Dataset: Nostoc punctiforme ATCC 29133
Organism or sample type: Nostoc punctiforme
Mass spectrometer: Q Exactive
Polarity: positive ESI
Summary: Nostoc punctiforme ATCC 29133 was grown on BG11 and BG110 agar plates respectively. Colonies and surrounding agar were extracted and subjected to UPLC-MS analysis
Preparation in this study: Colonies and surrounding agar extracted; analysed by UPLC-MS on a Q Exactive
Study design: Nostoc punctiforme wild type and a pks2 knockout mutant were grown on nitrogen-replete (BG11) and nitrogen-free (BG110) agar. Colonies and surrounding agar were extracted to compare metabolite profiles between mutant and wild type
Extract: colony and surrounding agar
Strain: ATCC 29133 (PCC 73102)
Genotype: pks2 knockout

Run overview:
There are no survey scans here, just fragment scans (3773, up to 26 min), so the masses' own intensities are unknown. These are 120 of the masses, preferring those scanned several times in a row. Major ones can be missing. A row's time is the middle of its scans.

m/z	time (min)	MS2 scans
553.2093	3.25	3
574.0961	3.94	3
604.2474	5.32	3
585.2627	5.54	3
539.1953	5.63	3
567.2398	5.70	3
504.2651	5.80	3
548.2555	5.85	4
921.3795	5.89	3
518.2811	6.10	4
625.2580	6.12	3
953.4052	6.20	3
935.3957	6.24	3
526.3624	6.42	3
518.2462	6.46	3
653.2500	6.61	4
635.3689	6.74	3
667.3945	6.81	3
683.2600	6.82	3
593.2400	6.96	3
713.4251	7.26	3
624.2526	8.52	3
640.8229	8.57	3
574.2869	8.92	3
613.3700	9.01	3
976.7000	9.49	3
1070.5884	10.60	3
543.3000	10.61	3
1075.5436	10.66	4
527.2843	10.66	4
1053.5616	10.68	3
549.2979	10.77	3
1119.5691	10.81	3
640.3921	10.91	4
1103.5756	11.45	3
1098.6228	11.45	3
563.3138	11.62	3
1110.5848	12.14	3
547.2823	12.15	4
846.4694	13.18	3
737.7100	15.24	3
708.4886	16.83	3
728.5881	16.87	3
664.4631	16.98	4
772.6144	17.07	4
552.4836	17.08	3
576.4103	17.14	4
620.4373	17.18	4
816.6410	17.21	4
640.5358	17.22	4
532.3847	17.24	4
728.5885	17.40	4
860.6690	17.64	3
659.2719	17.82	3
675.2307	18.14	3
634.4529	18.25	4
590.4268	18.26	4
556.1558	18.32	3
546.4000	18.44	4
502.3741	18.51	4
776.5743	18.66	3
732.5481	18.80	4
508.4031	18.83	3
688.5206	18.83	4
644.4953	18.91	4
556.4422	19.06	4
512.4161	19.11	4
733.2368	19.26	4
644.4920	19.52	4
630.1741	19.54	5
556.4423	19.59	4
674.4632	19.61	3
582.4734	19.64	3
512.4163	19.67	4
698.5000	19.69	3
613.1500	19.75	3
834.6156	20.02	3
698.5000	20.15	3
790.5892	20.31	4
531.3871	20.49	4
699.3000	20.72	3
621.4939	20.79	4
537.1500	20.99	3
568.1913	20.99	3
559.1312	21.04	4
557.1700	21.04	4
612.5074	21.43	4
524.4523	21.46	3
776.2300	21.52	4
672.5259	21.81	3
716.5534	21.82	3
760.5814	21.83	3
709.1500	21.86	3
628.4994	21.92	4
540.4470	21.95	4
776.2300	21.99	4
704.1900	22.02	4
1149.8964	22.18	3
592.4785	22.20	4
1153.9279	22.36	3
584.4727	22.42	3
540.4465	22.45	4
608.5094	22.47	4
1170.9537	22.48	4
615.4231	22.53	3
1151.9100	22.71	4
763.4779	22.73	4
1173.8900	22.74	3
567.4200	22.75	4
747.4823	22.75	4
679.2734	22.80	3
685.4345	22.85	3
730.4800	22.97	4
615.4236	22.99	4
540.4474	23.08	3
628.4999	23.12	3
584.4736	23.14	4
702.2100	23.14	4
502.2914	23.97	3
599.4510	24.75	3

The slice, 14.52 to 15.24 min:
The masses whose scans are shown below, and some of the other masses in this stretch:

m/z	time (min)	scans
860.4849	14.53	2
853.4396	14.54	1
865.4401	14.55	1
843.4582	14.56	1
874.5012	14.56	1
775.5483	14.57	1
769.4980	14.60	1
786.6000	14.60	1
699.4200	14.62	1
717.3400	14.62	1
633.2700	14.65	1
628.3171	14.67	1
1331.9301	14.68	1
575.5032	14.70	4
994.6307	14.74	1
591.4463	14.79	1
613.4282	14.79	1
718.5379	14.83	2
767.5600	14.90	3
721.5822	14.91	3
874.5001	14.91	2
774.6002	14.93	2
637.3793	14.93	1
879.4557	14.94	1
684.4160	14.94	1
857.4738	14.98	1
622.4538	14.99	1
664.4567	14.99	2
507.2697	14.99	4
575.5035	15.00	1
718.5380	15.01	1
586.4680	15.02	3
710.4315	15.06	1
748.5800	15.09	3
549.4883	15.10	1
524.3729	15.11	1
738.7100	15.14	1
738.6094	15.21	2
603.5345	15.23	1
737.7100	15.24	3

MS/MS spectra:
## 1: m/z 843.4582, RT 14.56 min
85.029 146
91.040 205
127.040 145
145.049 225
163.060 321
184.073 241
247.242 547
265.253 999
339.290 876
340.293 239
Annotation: Fragments with one fitting formula: 91.040 C3H7O3+, 85.029 C4H5O2+.

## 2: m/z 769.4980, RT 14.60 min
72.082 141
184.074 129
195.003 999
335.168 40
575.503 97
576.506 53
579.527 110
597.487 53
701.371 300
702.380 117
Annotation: Likely formula C40H75O10P ([M+Na]+, ion C40H75NaO10P+). Class: Glycerophospholipids.
Peak assignments: 195.003 C3H9NaO6P+

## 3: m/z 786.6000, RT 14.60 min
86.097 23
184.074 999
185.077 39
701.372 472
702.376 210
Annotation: Fragments are those of a phosphatidylcholine. Mass fits PC 36:2, C44H84NO8P, as [M+H]+. Sum composition; the individual chains are not resolved.
Peak assignments: 184.074 C5H15NO4P+

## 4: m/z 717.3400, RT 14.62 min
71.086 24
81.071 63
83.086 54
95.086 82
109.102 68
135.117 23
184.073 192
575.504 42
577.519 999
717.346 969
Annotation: Fragments with one fitting formula: 109.102 C8H13+, 95.086 C7H11+, 83.086 C6H11+, 81.071 C6H9+.

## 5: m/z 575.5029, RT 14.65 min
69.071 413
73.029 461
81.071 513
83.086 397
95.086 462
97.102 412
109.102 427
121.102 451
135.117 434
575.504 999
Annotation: Tentative composition C37H67O4+.
Peak assignments: 69.071 C5H9+; 73.029 C3H5O2+; 81.071 C6H9+; 83.086 C6H11+; 95.086 C7H11+; 97.102 C7H13+; 109.102 C8H13+; 121.102 C9H13+; 135.117 C10H15+; 575.504 C37H67O4+ (precursor)

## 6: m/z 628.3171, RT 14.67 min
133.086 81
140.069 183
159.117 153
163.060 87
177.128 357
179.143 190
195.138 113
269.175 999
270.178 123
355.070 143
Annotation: Likely formula C27H46O15 ([M+NH4]+, ion C27H50NO15+).
Peak assignments: 133.086 C6H13O3+; 159.117 C12H15+; 163.060 C6H11O5+; 177.128 C12H17O+; 179.143 C12H19O+; 195.138 C12H19O2+; 269.175 C15H25O4+

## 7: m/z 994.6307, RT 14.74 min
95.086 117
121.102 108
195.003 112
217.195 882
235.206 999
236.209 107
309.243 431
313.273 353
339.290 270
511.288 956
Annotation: Fragments with one fitting formula: 121.102 C9H13+, 95.086 C7H11+.

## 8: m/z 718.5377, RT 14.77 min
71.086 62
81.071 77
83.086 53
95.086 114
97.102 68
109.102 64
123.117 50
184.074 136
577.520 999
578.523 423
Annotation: Composition C39H77NO8P+; not identified further. Class: Glycerophospholipids.
Peak assignments: 71.086 C5H11+; 81.071 C6H9+; 83.086 C6H11+; 95.086 C7H11+; 97.102 C7H13+; 109.102 C8H13+; 123.117 C9H15+; 184.074 C5H15NO4P+; 577.520 C37H69O4+

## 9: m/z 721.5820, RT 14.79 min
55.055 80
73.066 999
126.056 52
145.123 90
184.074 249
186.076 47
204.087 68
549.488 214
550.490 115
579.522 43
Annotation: Fragments with one fitting formula: 73.066 C4H9O+, 55.055 C4H7+.

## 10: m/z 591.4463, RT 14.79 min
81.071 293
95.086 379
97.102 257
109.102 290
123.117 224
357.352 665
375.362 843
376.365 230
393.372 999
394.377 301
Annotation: Fragments with one fitting formula: 123.117 C9H15+, 109.102 C8H13+, 97.102 C7H13+, 95.086 C7H11+, 81.071 C6H9+. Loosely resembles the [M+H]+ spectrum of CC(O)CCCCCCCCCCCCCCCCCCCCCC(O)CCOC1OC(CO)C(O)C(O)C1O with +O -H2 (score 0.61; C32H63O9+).

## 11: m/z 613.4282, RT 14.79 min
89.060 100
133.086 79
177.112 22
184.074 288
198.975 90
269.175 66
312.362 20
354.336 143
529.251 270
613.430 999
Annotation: Fragments with one fitting formula: 89.060 C4H9O2+.

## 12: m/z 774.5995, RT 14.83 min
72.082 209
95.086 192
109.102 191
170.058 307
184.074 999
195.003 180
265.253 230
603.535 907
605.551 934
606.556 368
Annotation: Fragments are those of a phosphatidylcholine. Mass fits PC 35:1, C43H84NO8P, as [M+H]+.
Peak assignments: 72.082 C4H10N+; 95.086 C7H11+; 109.102 C8H13+; 170.058 C4H13NO4P+; 184.074 C5H15NO4P+; 265.253 C18H33O+; 603.535 C39H71O4+; 605.551 C39H73O4+

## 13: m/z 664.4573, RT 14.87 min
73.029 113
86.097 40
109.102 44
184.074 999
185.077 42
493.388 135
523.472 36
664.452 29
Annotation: Likely formula C34H66NO9P ([M+H]+, ion C34H67NO9P+). Class: Glycerophospholipids.
Peak assignments: 73.029 C3H5O2+; 109.102 C8H13+; 184.074 C5H15NO4P+; 493.388 C30H53O5+; 664.452 C34H67NO9P+ (precursor)

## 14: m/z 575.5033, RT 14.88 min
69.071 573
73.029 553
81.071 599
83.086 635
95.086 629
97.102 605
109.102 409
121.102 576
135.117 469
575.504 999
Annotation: Composition C37H67O4+; not identified further.
Peak assignments: 69.071 C5H9+; 73.029 C3H5O2+; 81.071 C6H9+; 83.086 C6H11+; 95.086 C7H11+; 97.102 C7H13+; 109.102 C8H13+; 121.102 C9H13+; 135.117 C10H15+; 575.504 C37H67O4+ (precursor)

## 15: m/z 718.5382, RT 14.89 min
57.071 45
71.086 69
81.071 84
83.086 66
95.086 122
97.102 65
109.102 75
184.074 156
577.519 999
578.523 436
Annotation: Composition C39H77NO8P+; not identified further.
Peak assignments: 57.071 C4H9+; 71.086 C5H11+; 81.071 C6H9+; 83.086 C6H11+; 95.086 C7H11+; 97.102 C7H13+; 109.102 C8H13+; 184.074 C5H15NO4P+; 577.519 C37H69O4+

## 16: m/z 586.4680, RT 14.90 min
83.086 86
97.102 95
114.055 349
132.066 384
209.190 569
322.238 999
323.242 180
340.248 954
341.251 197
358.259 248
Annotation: Likely formula C33H63NO7 ([M+H]+, ion C33H64NO7+).
Peak assignments: 83.086 C6H11+; 97.102 C7H13+; 114.055 C5H8NO2+; 132.066 C5H10NO3+; 209.190 C14H25O+; 322.238 C19H32NO3+; 340.248 C19H34NO4+; 358.259 C19H36NO5+

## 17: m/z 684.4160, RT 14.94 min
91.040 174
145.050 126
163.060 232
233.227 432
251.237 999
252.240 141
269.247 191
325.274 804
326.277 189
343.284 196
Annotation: Fragments with one fitting formula: 91.040 C3H7O3+.

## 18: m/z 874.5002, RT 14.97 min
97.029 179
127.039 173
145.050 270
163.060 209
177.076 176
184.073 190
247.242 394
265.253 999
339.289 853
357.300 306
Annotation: Unknown.

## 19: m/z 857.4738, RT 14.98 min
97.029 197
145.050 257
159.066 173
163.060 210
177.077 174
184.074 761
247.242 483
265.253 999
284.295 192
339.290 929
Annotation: No annotation.

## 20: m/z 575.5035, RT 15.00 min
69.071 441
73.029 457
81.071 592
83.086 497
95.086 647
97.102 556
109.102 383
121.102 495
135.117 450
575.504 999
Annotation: Composition C37H67O4+; not identified further.
Peak assignments: 69.071 C5H9+; 73.029 C3H5O2+; 81.071 C6H9+; 83.086 C6H11+; 95.086 C7H11+; 97.102 C7H13+; 109.102 C8H13+; 121.102 C9H13+; 135.117 C10H15+; 575.504 C37H67O4+ (precursor)

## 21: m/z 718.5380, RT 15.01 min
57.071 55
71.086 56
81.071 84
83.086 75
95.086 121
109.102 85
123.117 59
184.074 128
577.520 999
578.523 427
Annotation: Composition C39H77NO8P+; not identified further. Class: Glycerophospholipids.
Peak assignments: 57.071 C4H9+; 71.086 C5H11+; 81.071 C6H9+; 83.086 C6H11+; 95.086 C7H11+; 109.102 C8H13+; 123.117 C9H15+; 184.074 C5H15NO4P+; 577.520 C37H69O4+

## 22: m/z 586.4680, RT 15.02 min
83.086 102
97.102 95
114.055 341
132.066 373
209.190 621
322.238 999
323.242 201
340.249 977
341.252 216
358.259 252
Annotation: Likely formula C33H63NO7 ([M+H]+, ion C33H64NO7+).
Peak assignments: 83.086 C6H11+; 97.102 C7H13+; 114.055 C5H8NO2+; 132.066 C5H10NO3+; 209.190 C14H25O+; 322.238 C19H32NO3+; 340.249 C19H34NO4+; 358.259 C19H36NO5+

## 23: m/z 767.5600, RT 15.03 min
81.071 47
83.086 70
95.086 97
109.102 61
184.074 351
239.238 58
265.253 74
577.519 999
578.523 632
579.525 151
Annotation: Fragments with one fitting formula: 109.102 C8H13+, 95.086 C7H11+, 83.086 C6H11+.

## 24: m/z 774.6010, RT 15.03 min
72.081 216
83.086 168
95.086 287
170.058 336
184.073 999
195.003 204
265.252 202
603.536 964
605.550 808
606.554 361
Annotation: [M+H]+ of PC 35:1, C43H84NO8P (rule-based lipid annotation). Sum composition; the individual chains are not resolved.
Peak assignments: 72.081 C4H10N+; 83.086 C6H11+; 95.086 C7H11+; 170.058 C4H13NO4P+; 184.073 C5H15NO4P+; 265.252 C18H33O+; 603.536 C39H71O4+; 605.550 C39H73O4+

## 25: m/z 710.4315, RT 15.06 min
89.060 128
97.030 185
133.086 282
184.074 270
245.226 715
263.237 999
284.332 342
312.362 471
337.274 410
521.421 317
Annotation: Fragments with one fitting formula: 97.030 C5H5O2+, 89.060 C4H9O2+. Candidate ion formulas, none certain: C34H64NO14+ 0.32.

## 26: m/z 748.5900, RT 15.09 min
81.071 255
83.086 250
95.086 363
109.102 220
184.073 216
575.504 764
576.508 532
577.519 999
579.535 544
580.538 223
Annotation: Fragments with one fitting formula: 109.102 C8H13+, 95.086 C7H11+, 83.086 C6H11+, 81.071 C6H9+.

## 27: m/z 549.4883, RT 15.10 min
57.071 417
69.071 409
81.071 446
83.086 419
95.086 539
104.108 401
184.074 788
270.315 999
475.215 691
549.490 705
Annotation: Fragments with one fitting formula: 104.108 C5H14NO+, 95.086 C7H11+, 83.086 C6H11+, 81.071 C6H9+, 69.071 C5H9+, 57.071 C4H9+.

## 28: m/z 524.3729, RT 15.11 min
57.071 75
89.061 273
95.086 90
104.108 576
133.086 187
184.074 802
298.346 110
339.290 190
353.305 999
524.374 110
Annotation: lysophosphatidylcholine; LPC 18:0; C26H54NO7P; [M+H]+. The spectrum gives chain length, not branching or attachment site.
Peak assignments: 57.071 C4H9+; 95.086 C7H11+; 104.108 C5H14NO+; 184.074 C5H15NO4P+; 298.346 C20H44N+; 339.290 C21H39O3+; 353.305 C22H41O3+; 524.374 C26H55NO7P+ (precursor)

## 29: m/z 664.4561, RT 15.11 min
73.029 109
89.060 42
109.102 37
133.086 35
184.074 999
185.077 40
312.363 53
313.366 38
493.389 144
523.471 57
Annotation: Likely formula C34H66NO9P ([M+H]+, ion C34H67NO9P+). Class: Glycerophospholipids.
Peak assignments: 73.029 C3H5O2+; 184.074 C5H15NO4P+; 312.363 C21H46N+; 493.389 C30H53O5+

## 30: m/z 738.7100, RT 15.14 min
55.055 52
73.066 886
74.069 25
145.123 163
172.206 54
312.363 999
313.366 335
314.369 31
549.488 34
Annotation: Fragments with one fitting formula: 172.206 C11H26N+, 73.066 C4H9O+, 55.055 C4H7+.

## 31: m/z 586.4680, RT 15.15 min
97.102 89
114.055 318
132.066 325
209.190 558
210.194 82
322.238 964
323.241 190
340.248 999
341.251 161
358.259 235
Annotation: Likely formula C33H63NO7 ([M+H]+, ion C33H64NO7+).
Peak assignments: 97.102 C7H13+; 114.055 C5H8NO2+; 132.066 C5H10NO3+; 209.190 C14H25O+; 322.238 C19H32NO3+; 340.248 C19H34NO4+; 358.259 C19H36NO5+

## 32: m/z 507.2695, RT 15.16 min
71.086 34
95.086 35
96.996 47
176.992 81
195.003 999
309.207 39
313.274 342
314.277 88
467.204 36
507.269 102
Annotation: Probably LPG 16:0, C22H45O9P, as [M+Na]+.
Peak assignments: 176.992 C3H7NaO5P+; 195.003 C3H9NaO6P+; 313.274 C19H37O3+; 507.269 C22H45NaO9P+ (precursor)

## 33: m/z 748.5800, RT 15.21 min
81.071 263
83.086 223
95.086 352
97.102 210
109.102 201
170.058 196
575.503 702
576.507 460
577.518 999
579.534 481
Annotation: Fragments with one fitting formula: 109.102 C8H13+, 97.102 C7H13+, 95.086 C7H11+, 83.086 C6H11+, 81.071 C6H9+.

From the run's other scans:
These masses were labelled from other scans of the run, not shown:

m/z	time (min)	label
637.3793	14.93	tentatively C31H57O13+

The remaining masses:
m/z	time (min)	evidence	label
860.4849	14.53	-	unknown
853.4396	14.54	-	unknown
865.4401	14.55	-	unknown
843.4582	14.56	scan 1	unknown
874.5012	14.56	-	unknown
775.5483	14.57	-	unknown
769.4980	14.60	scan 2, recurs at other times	probably C40H75O10P [M+Na]+ (perhaps background, or a peak's tail)
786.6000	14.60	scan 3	PC 36:2, C44H84NO8P [M+H]+
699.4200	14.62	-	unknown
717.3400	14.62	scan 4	unknown
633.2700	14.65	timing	probably [M+Na]+ of the molecule that gives 628.3171 (C27H46O15)
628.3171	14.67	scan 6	probably C27H46O15 [M+NH4]+
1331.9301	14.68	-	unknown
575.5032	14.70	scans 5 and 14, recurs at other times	tentatively C37H67O4+ (perhaps background, or a peak's tail)
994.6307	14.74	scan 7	unknown
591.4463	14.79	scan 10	unknown
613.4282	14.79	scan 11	unknown
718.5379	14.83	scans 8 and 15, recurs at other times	C39H77NO8P+ (perhaps background, or a peak's tail)
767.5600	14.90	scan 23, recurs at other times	unknown (perhaps background, or a peak's tail)
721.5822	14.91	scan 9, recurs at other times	unknown (perhaps background, or a peak's tail)
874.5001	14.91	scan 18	unknown
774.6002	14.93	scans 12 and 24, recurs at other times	PC 35:1, C43H84NO8P [M+H]+ (perhaps background, or a peak's tail)
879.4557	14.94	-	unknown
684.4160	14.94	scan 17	unknown
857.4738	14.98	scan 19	unknown
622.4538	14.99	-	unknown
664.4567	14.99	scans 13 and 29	probably C34H66NO9P [M+H]+
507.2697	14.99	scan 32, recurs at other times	likely LPG 16:0, C22H45O9P [M+Na]+ (perhaps background, or a peak's tail)
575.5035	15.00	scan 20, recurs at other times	C37H67O4+ (perhaps background, or a peak's tail)
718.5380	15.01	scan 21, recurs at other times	C39H77NO8P+ (perhaps background, or a peak's tail)
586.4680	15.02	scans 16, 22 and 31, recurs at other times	probably C33H63NO7 [M+H]+ (perhaps background, or a peak's tail)
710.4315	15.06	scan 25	unknown
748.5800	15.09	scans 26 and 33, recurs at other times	unknown (perhaps background, or a peak's tail)
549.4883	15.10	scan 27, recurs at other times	unknown (perhaps background, or a peak's tail)
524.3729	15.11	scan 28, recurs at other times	LPC 18:0, C26H54NO7P [M+H]+ (perhaps background, or a peak's tail)
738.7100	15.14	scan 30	unknown
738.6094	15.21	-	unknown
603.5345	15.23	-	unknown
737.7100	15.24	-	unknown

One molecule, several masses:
- At 14.67 min, 2 masses probably come from one molecule, C27H46O15: 628.3171 [M+NH4]+ and 633.2700 [M+Na]+.